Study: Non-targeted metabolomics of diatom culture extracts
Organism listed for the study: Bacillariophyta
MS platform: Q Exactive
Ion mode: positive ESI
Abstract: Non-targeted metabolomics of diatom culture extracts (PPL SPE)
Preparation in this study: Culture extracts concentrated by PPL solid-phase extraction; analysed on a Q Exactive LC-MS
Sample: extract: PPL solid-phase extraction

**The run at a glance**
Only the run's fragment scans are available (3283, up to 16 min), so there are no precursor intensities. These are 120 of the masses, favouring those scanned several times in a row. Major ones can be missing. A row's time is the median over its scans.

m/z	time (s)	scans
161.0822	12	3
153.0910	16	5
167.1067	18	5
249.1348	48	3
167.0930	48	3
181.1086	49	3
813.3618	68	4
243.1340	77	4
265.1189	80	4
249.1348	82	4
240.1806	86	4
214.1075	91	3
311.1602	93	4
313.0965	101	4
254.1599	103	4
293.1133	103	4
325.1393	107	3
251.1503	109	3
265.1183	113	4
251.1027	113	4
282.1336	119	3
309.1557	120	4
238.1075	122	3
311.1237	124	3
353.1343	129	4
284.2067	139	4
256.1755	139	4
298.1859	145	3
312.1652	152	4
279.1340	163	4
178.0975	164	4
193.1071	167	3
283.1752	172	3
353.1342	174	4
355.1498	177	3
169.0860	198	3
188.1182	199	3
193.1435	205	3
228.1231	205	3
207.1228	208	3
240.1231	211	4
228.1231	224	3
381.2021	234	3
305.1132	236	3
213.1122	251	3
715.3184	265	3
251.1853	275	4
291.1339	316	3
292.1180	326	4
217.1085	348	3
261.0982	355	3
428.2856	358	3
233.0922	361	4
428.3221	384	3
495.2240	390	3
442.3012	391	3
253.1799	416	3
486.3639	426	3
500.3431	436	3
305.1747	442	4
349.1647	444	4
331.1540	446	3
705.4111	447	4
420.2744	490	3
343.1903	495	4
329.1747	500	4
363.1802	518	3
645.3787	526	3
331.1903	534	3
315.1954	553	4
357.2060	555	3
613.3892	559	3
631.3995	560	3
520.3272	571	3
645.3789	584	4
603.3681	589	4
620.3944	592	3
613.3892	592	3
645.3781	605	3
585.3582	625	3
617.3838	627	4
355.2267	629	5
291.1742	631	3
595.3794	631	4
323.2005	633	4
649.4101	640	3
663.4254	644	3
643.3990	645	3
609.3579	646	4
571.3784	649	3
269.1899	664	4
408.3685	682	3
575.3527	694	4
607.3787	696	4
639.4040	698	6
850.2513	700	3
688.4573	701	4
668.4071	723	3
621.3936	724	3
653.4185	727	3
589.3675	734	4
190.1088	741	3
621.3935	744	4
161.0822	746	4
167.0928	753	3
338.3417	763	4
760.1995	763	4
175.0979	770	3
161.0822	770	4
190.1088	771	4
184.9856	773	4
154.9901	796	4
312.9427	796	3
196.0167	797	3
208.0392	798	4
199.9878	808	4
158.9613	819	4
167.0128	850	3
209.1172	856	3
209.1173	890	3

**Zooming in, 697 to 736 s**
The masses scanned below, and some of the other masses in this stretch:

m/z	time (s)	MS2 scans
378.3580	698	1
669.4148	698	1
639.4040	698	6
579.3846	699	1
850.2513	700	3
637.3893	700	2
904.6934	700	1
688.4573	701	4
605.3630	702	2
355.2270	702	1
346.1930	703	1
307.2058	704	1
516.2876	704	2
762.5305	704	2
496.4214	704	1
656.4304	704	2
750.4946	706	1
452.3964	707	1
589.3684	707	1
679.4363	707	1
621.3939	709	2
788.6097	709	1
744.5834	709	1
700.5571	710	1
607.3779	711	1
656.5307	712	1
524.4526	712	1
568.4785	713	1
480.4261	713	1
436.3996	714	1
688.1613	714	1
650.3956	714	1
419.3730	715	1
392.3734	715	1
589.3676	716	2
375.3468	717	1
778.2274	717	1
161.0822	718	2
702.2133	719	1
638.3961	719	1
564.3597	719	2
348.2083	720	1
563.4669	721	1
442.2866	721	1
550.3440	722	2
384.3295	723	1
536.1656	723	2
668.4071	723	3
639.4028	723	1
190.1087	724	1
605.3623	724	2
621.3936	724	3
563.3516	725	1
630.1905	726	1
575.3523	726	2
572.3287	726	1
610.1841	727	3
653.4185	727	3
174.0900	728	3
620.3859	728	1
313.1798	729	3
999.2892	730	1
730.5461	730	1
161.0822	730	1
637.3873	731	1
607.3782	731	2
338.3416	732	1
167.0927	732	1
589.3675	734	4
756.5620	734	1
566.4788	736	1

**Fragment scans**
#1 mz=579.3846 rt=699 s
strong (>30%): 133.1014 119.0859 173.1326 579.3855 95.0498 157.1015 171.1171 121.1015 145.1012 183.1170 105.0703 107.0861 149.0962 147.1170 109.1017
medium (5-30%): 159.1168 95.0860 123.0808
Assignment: Level 3: related to the [M+H]+ ion of Astaxanthin, CC(C=CC=C(C)C=CC1C(C)C(=O)C(=O)CC1(C)C)=CC=CC=C(C)C=CC=C(C)C=CC1C(C)C(=O)C(=O)CC1(C)C, with -H2O (-18.0106 Da). That gives C40H51O3+. Treat the relationship as a lead only.
Peaks: 95.0498: C6H7O+; 95.0860: C7H11+; 105.0703: C8H9+; 107.0861: C8H11+; 109.1017: C8H13+; 119.0859: C9H11+; 147.1170: C11H15+; 157.1015: C12H13+; 159.1168: C12H15+; 171.1171: C13H15+; 173.1326: C13H17+; 183.1170: C14H15+; 579.3855: C40H51O3+ precursor

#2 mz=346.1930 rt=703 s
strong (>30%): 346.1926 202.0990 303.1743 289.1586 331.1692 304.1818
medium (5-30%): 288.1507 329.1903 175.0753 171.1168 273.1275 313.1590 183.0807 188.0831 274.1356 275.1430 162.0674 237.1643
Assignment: Neutral losses: C2H2O to 304.1818. Fragments with one fitting formula: 171.1168 C13H15+. Ranked ion formulas (unconfirmed): C19H25FN3O2+ 0.20.

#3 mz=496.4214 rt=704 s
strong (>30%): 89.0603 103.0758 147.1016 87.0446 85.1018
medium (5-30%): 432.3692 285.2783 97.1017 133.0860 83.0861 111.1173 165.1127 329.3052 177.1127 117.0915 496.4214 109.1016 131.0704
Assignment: Best ion formula, uncertain: C26H58NO7+. The call may need more than this one scan. Estimated probability 0.75.
Peaks: 83.0861: C6H11+; 85.1018: C6H13+; 87.0446: C4H7O2+; 97.1017: C7H13+; 103.0758: C5H11O2+; 109.1016: C8H13+; 111.1173: C8H15+; 117.0915: C6H13O2+; 131.0704: C6H11O3+; 147.1016: C7H15O3+; 165.1127: C7H17O4+; 432.3692: C24H50NO5+; 496.4214: C26H58NO7+ precursor

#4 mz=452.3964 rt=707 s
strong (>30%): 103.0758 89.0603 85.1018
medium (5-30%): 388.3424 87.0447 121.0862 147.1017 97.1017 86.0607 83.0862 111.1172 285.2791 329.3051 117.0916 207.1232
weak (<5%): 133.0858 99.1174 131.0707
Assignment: The ion is C24H54NO6+. Estimated probability 0.98.
Peaks: 83.0862: C6H11+; 85.1018: C6H13+; 87.0447: C4H7O2+; 97.1017: C7H13+; 99.1174: C7H15+; 103.0758: C5H11O2+; 111.1172: C8H15+; 117.0916: C6H13O2+; 131.0707: C6H11O3+; 147.1017: C7H15O3+; 207.1232: C9H19O5+; 388.3424: C22H46NO4+

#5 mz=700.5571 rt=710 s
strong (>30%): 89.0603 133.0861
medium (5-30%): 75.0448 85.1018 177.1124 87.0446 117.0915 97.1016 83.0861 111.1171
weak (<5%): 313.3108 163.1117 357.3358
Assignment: Ion C36H78NO11+, likely [M+NH4]+ of C36H74O11; structure open. Estimated probability 0.94. Likely class: Organooxygen compounds.
Structure candidates for C36H74O11 [M+NH4]+, most likely first: 50% CCCCCCCCCCCCCCCCOCCOCCOCCOCCOCCOCCOCCOCCOCCOCCO; 50% other
Peaks: 75.0448: C3H7O2+; 83.0861: C6H11+; 85.1018: C6H13+; 87.0446: C4H7O2+; 89.0603: C4H9O2+; 97.1016: C7H13+; 111.1171: C8H15+; 117.0915: C6H13O2+; 163.1117: C11H15O+; 177.1124: C8H17O4+; 313.3108: C20H41O2+; 357.3358: C22H45O3+

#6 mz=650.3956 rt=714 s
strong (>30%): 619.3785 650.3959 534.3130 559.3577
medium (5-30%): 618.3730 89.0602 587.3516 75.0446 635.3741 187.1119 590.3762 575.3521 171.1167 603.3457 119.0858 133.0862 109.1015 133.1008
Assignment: Neutral losses: C2H4O2 to 590.3762. Fragments with one fitting formula: 171.1167 C13H15+, 119.0858 C9H11+, 109.1015 C8H13+, 89.0602 C4H9O2+. Possible markers: 89.0602 (polyethylene glycol unit). Ranked ion formulas (unconfirmed): C28H60NO15+ 0.27.

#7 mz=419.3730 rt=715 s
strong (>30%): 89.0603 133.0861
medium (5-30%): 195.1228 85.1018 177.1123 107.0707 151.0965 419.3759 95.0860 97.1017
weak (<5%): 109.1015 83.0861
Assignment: [M+H]+ of C24H50O5; probably 2-[2-[2-(2-hexadecoxyethoxy)ethoxy]ethoxy]ethanol, CCCCCCCCCCCCCCCCOCCOCCOCCOCCO or a near isomer. Estimated probability 0.74. Likely class: Organooxygen compounds.
Peaks: 83.0861: C6H11+; 85.1018: C6H13+; 95.0860: C7H11+; 97.1017: C7H13+; 107.0707: C4H11O3+; 109.1015: C8H13+; 151.0965: C6H15O4+; 195.1228: C8H19O5+; 419.3759: C24H51O5+ precursor

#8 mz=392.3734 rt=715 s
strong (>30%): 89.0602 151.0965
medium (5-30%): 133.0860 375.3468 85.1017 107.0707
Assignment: [M+NH4]+ of C22H46O4; probably 2-[2-(2-hexadecoxyethoxy)ethoxy]ethanol, CCCCCCCCCCCCCCCCOCCOCCOCCO or a near isomer. Estimated probability 0.71. Likely class: Organooxygen compounds.
Peaks: 85.1017: C6H13+; 107.0707: C4H11O3+; 151.0965: C6H15O4+; 375.3468: C22H47O4+ (loss of NH3)

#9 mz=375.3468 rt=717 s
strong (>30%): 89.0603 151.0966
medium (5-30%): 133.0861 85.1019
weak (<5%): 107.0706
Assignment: Elutes with scan 8, and the two masses fit one molecule, C22H46O4, as [M+NH4]+ there and [M+H]+ here. That would make the ion C22H47O4+.
Structure candidates for C22H46O4 [M+H]+, most likely first: 46% 2-[2-(2-hexadecoxyethoxy)ethoxy]ethanol, CCCCCCCCCCCCCCCCOCCOCCOCCO; 54% other
Peaks: 85.1019: C6H13+; 107.0706: C4H11O3+; 151.0966: C6H15O4+

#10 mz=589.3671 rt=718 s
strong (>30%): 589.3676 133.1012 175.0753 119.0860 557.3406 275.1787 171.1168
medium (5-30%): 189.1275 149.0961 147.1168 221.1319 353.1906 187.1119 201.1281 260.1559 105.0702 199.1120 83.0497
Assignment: Best ion formula, uncertain: C41H49O3+. Estimated probability 0.62.
Peaks: 83.0497: C5H7O+; 105.0702: C8H9+; 119.0860: C9H11+; 147.1168: C11H15+; 171.1168: C13H15+; 175.0753: C11H11O2+; 187.1119: C13H15O+; 189.1275: C13H17O+; 199.1120: C14H15O+; 201.1281: C14H17O+; 221.1319: C17H17+; 260.1559: C20H20+•; 275.1787: C21H23+; 353.1906: C26H25O+; 557.3406: C40H45O2+ (loss of CH4O); 589.3676: C41H49O3+ precursor

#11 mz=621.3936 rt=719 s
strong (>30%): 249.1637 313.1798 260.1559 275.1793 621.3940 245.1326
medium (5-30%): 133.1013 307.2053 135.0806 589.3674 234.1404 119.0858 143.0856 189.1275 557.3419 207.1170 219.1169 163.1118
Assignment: Best ion formula, uncertain: C42H53O4+. Estimated probability 0.88.
Peaks: 119.0858: C9H11+; 143.0856: C11H11+; 163.1118: C11H15O+; 189.1275: C13H17O+; 207.1170: C16H15+; 219.1169: C17H15+; 234.1404: C18H18+•; 245.1326: C19H17+; 249.1637: C19H21+; 260.1559: C20H20+•; 275.1793: C21H23+; 307.2053: C22H27O+; 313.1798: C20H25O3+; 557.3419: C40H45O2+; 589.3674: C41H49O3+ (loss of CH4O); 621.3940: C42H53O4+ precursor

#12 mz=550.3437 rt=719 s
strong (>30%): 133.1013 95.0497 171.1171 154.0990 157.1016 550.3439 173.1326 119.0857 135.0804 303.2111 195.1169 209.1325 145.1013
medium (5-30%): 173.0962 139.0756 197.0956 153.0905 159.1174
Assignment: Best ion formula, uncertain: C23H52NO13+. The call may need more than this one scan. Estimated probability 0.73.
Peaks: 95.0497: C6H7O+; 119.0857: C9H11+; 139.0756: C8H11O2+; 153.0905: C9H13O2+; 157.1016: C12H13+; 159.1174: C12H15+; 171.1171: C13H15+; 173.0962: C12H13O+; 173.1326: C13H17+; 195.1169: C15H15+; 197.0956: C14H13O+; 209.1325: C16H17+; 550.3439: C23H52NO13+ precursor

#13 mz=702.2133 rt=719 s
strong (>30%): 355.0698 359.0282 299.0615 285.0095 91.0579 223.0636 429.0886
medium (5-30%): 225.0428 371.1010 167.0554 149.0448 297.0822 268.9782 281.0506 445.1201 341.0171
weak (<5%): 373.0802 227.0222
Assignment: Likely siloxane background ion. Estimated probability 0.95.

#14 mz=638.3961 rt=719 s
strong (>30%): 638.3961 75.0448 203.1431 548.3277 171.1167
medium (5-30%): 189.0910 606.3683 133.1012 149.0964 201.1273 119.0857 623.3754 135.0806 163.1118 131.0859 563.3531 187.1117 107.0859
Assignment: Fragments with one fitting formula: 171.1167 C13H15+, 163.1118 C11H15O+, 131.0859 C10H11+, 119.0857 C9H11+, 107.0859 C8H11+.

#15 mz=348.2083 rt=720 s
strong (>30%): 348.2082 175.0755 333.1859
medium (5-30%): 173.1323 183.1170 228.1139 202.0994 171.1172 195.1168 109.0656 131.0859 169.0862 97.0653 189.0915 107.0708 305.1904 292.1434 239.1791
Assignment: Likely calcium adduct ion: CaC18H32N2O2+. Estimated probability 0.52.

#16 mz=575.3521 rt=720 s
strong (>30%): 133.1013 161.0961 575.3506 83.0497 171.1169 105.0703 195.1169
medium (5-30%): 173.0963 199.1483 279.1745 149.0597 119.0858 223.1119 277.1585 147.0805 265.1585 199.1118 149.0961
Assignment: Fragments with one fitting formula: 171.1169 C13H15+, 119.0858 C9H11+, 105.0703 C8H9+.

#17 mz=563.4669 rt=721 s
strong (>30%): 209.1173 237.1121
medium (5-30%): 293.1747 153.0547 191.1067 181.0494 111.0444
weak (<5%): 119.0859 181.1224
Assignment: The ion is C35H63O5+. Estimated probability 0.98.
Peaks: 111.0444: C6H7O2+; 119.0859: C9H11+; 153.0547: C8H9O3+; 181.0494: C9H9O4+; 181.1224: C11H17O2+; 191.1067: C12H15O2+; 209.1173: C12H17O3+; 237.1121: C13H17O4+; 293.1747: C17H25O4+

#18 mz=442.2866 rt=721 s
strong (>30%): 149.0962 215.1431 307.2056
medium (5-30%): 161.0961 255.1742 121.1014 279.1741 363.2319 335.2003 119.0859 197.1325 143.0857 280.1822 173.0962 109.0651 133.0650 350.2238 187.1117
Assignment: Fragments with one fitting formula: 143.0857 C11H11+, 119.0859 C9H11+, 109.0651 C7H9O+. Ranked ion formulas (unconfirmed): C27H41NO2P+ 0.10.

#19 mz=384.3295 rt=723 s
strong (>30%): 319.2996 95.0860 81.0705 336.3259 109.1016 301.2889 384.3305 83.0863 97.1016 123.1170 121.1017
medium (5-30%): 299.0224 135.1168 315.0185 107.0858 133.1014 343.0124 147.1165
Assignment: Ion C23H46NOS+, likely [M+H]+ of C23H45NOS; structure open. Estimated probability 0.84.
Peaks: 81.0705: C6H9+; 83.0863: C6H11+; 95.0860: C7H11+; 97.1016: C7H13+; 107.0858: C8H11+; 109.1016: C8H13+; 123.1170: C9H15+; 135.1168: C10H15+; 147.1165: C11H15+; 301.2889: C22H37+; 319.2996: C22H39O+; 336.3259: C22H42NO+ (loss of CH4S); 384.3305: C23H46NOS+ precursor

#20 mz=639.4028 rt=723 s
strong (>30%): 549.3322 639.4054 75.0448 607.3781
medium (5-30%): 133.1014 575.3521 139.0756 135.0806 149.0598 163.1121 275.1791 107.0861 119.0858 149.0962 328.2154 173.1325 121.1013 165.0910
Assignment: Neutral losses: CH4O to 607.3781. Fragments with one fitting formula: 173.1325 C13H17+, 163.1121 C11H15O+, 139.0756 C8H11O2+, 119.0858 C9H11+, 107.0861 C8H11+.

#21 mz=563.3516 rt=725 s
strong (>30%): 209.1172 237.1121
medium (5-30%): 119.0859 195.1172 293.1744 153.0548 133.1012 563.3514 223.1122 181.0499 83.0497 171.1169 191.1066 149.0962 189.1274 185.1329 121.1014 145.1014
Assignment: Fragments with one fitting formula: 171.1169 C13H15+, 153.0548 C8H9O3+, 119.0859 C9H11+, 83.0497 C5H7O+.

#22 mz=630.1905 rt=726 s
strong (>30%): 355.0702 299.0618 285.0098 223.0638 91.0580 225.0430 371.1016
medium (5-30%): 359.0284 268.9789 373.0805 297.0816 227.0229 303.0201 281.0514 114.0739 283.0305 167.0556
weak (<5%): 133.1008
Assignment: Likely siloxane background ion. Estimated probability 0.95.

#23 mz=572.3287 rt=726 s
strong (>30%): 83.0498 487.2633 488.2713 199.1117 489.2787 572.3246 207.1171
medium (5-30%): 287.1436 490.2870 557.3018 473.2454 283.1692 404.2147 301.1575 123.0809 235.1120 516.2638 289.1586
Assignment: No confident match or formula.

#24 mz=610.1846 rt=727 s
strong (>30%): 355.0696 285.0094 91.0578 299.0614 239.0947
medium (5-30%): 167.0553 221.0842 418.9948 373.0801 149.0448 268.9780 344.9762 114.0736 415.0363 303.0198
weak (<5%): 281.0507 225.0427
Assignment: Likely siloxane background ion. Estimated probability 0.95.

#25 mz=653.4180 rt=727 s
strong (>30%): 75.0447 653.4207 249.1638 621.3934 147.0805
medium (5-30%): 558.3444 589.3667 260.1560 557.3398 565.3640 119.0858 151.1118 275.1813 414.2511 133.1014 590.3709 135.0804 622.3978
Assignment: Neutral losses: CH4O to 621.3934. Fragments with one fitting formula: 151.1118 C10H15O+, 119.0858 C9H11+.

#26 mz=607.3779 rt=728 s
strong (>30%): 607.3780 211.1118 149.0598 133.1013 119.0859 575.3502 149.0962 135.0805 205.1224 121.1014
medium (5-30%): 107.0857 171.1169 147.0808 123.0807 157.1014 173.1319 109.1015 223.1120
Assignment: Ranked ion formulas (unconfirmed): C41H51O4+ 0.56; C33H55N2O6S+ 0.09. Top candidate: [M+H]+ of C41H50O4. Assuming C41H51O4+: peaks explained: 223.1120 C16H15O+, 211.1118 C15H15O+, 205.1224 C13H17O2+, 173.1319 C13H17+, 171.1169 C13H15+, 157.1014 C12H13+, 149.0598 C9H9O2+, 147.0808 C10H11O+, 119.0859 C9H11+, 109.1015 C8H13+, 107.0857 C8H11+.

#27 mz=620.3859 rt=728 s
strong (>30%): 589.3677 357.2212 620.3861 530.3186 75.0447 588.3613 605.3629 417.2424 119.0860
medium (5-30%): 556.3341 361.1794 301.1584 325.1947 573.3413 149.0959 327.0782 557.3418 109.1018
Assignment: Neutral losses: CH4O to 588.3613. Fragments with one fitting formula: 119.0860 C9H11+, 109.1018 C8H13+.

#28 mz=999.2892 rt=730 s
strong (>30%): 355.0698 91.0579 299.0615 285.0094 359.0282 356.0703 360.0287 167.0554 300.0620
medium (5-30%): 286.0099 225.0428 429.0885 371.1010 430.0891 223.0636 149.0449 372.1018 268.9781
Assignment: Likely siloxane background ion. Estimated probability 0.95.

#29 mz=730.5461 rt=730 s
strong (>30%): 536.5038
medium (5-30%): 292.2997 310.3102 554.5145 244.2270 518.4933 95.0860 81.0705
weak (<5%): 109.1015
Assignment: Ion C40H76NO10+, likely [M+H]+ of C40H75NO10; structure open. Estimated probability 0.98. Likely class: Sphingolipids.
Structure candidates for C40H75NO10 [M+H]+, most likely first: 45% CCCCCCC=CCCCCCCCCCC(O)C(COC1OC(C(=O)O)C(O)C(O)C1O)NC(=O)C(O)CCCCCCCCCCCC; 55% other
Peaks: 81.0705: C6H9+; 95.0860: C7H11+; 109.1015: C8H13+; 244.2270: C14H30NO2+; 292.2997: C20H38N+; 310.3102: C20H40NO+; 518.4933: C34H64NO2+; 536.5038: C34H66NO3+ (loss of C6H10O7); 554.5145: C34H68NO4+ (loss of C6H8O6)

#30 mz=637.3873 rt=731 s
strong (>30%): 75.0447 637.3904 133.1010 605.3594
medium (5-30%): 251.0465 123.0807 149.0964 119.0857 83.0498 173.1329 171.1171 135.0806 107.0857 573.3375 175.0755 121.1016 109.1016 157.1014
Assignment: Fragments with one fitting formula: 173.1329 C13H17+, 171.1171 C13H15+, 157.1014 C12H13+, 119.0857 C9H11+, 109.1016 C8H13+, 107.0857 C8H11+.

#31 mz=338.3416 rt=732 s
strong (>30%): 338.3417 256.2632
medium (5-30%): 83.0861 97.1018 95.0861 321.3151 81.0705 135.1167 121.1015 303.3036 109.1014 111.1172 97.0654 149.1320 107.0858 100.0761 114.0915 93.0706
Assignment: Ion C22H44NO+, likely [M+H]+ of C22H43NO; structure open. Estimated probability 0.74.
Peaks: 81.0705: C6H9+; 83.0861: C6H11+; 93.0706: C7H9+; 95.0861: C7H11+; 97.0654: C6H9O+; 97.1018: C7H13+; 100.0761: C5H10NO+; 107.0858: C8H11+; 109.1014: C8H13+; 111.1172: C8H15+; 114.0915: C6H12NO+; 135.1167: C10H15+; 149.1320: C11H17+; 256.2632: C16H34NO+ (loss of C6H10); 321.3151: C22H41O+ (loss of NH3); 338.3417: C22H44NO+ precursor

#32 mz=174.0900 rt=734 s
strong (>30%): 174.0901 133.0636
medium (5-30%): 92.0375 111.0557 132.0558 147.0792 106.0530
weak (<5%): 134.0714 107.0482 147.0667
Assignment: Neutral losses: HCN to 147.0792. Fragments with one fitting formula: 147.0667 C7H7N4+, 134.0714 C7H8N3+, 132.0558 C7H6N3+.

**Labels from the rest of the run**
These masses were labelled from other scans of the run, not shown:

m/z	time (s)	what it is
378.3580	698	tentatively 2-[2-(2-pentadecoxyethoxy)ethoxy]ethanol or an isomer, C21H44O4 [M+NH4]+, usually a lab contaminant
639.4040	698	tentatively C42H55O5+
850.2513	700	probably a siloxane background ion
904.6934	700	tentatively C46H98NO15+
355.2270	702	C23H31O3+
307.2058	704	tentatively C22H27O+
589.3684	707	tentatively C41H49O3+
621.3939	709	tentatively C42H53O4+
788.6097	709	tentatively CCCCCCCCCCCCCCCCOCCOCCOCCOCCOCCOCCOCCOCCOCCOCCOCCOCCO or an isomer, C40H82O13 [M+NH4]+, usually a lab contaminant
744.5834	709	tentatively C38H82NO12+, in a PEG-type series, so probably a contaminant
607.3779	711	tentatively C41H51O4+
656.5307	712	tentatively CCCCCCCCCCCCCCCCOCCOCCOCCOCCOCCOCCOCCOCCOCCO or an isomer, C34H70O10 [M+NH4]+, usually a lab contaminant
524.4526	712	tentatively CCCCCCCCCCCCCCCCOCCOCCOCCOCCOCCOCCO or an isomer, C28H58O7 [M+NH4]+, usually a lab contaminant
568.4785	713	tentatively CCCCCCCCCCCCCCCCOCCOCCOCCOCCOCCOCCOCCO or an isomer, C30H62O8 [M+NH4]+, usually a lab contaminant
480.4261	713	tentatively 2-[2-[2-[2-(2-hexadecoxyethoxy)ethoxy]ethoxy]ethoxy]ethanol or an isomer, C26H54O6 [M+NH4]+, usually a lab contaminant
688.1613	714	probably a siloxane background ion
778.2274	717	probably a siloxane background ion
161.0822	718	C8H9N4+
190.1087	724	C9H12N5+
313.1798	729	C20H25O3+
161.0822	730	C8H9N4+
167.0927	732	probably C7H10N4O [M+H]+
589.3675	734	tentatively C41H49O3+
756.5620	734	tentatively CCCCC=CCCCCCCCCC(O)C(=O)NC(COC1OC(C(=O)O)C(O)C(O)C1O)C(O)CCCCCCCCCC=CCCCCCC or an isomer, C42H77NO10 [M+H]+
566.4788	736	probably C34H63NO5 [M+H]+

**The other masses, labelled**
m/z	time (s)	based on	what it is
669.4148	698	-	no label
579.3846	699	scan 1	C40H51O3+
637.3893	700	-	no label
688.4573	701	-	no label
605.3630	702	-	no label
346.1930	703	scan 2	no label
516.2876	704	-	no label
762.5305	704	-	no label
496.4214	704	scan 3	tentatively C26H58NO7+, in a PEG-type series, so probably a contaminant
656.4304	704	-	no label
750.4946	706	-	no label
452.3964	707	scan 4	C24H54NO6+, in a PEG-type series, so probably a contaminant
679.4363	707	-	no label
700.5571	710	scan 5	probably C36H74O11 [M+NH4]+, in a PEG-type series, so probably a contaminant
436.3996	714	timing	probably [M+NH4]+ of the molecule that gives 419.3730 (C24H50O5), usually a lab contaminant
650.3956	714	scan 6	no label
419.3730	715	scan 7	likely 2-[2-[2-(2-hexadecoxyethoxy)ethoxy]ethoxy]ethanol or an isomer, C24H50O5 [M+H]+, usually a lab contaminant
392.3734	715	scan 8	likely 2-[2-(2-hexadecoxyethoxy)ethoxy]ethanol or an isomer, C22H46O4 [M+NH4]+, usually a lab contaminant
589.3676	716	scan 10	tentatively C41H49O3+
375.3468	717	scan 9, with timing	probably [M+H]+ of the molecule that gives 392.3734 (likely 2-[2-(2-hexadecoxyethoxy)ethoxy]ethanol or an isomer), usually a lab contaminant
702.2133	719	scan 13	probably a siloxane background ion
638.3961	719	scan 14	no label
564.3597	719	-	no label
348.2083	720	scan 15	probably a calcium adduct ion
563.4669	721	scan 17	C35H63O5+
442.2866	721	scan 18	no label
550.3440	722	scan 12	tentatively C23H52NO13+
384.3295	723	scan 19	probably C23H45NOS [M+H]+
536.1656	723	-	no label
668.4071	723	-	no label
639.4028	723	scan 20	no label
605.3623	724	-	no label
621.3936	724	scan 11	tentatively C42H53O4+
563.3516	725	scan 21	no label
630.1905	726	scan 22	probably a siloxane background ion
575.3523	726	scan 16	no label
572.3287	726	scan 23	no label
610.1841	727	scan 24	probably a siloxane background ion
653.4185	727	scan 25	no label
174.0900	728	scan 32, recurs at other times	no label (perhaps background, or a peak's tail)
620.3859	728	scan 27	no label
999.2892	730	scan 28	probably a siloxane background ion
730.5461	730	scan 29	probably C40H75NO10 [M+H]+
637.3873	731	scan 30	no label
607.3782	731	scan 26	no label
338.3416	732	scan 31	probably C22H43NO [M+H]+

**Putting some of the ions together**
- At 715 s, 2 masses probably come from one molecule, likely 2-[2-[2-(2-hexadecoxyethoxy)ethoxy]ethoxy]ethanol or an isomer (C24H50O5), usually a lab contaminant: 419.3730 [M+H]+ and 436.3996 [M+NH4]+.
- At 715 s, 2 masses probably come from one molecule, likely 2-[2-(2-hexadecoxyethoxy)ethoxy]ethanol or an isomer (C22H46O4), usually a lab contaminant: 392.3734 [M+NH4]+ and 375.3468 [M+H]+.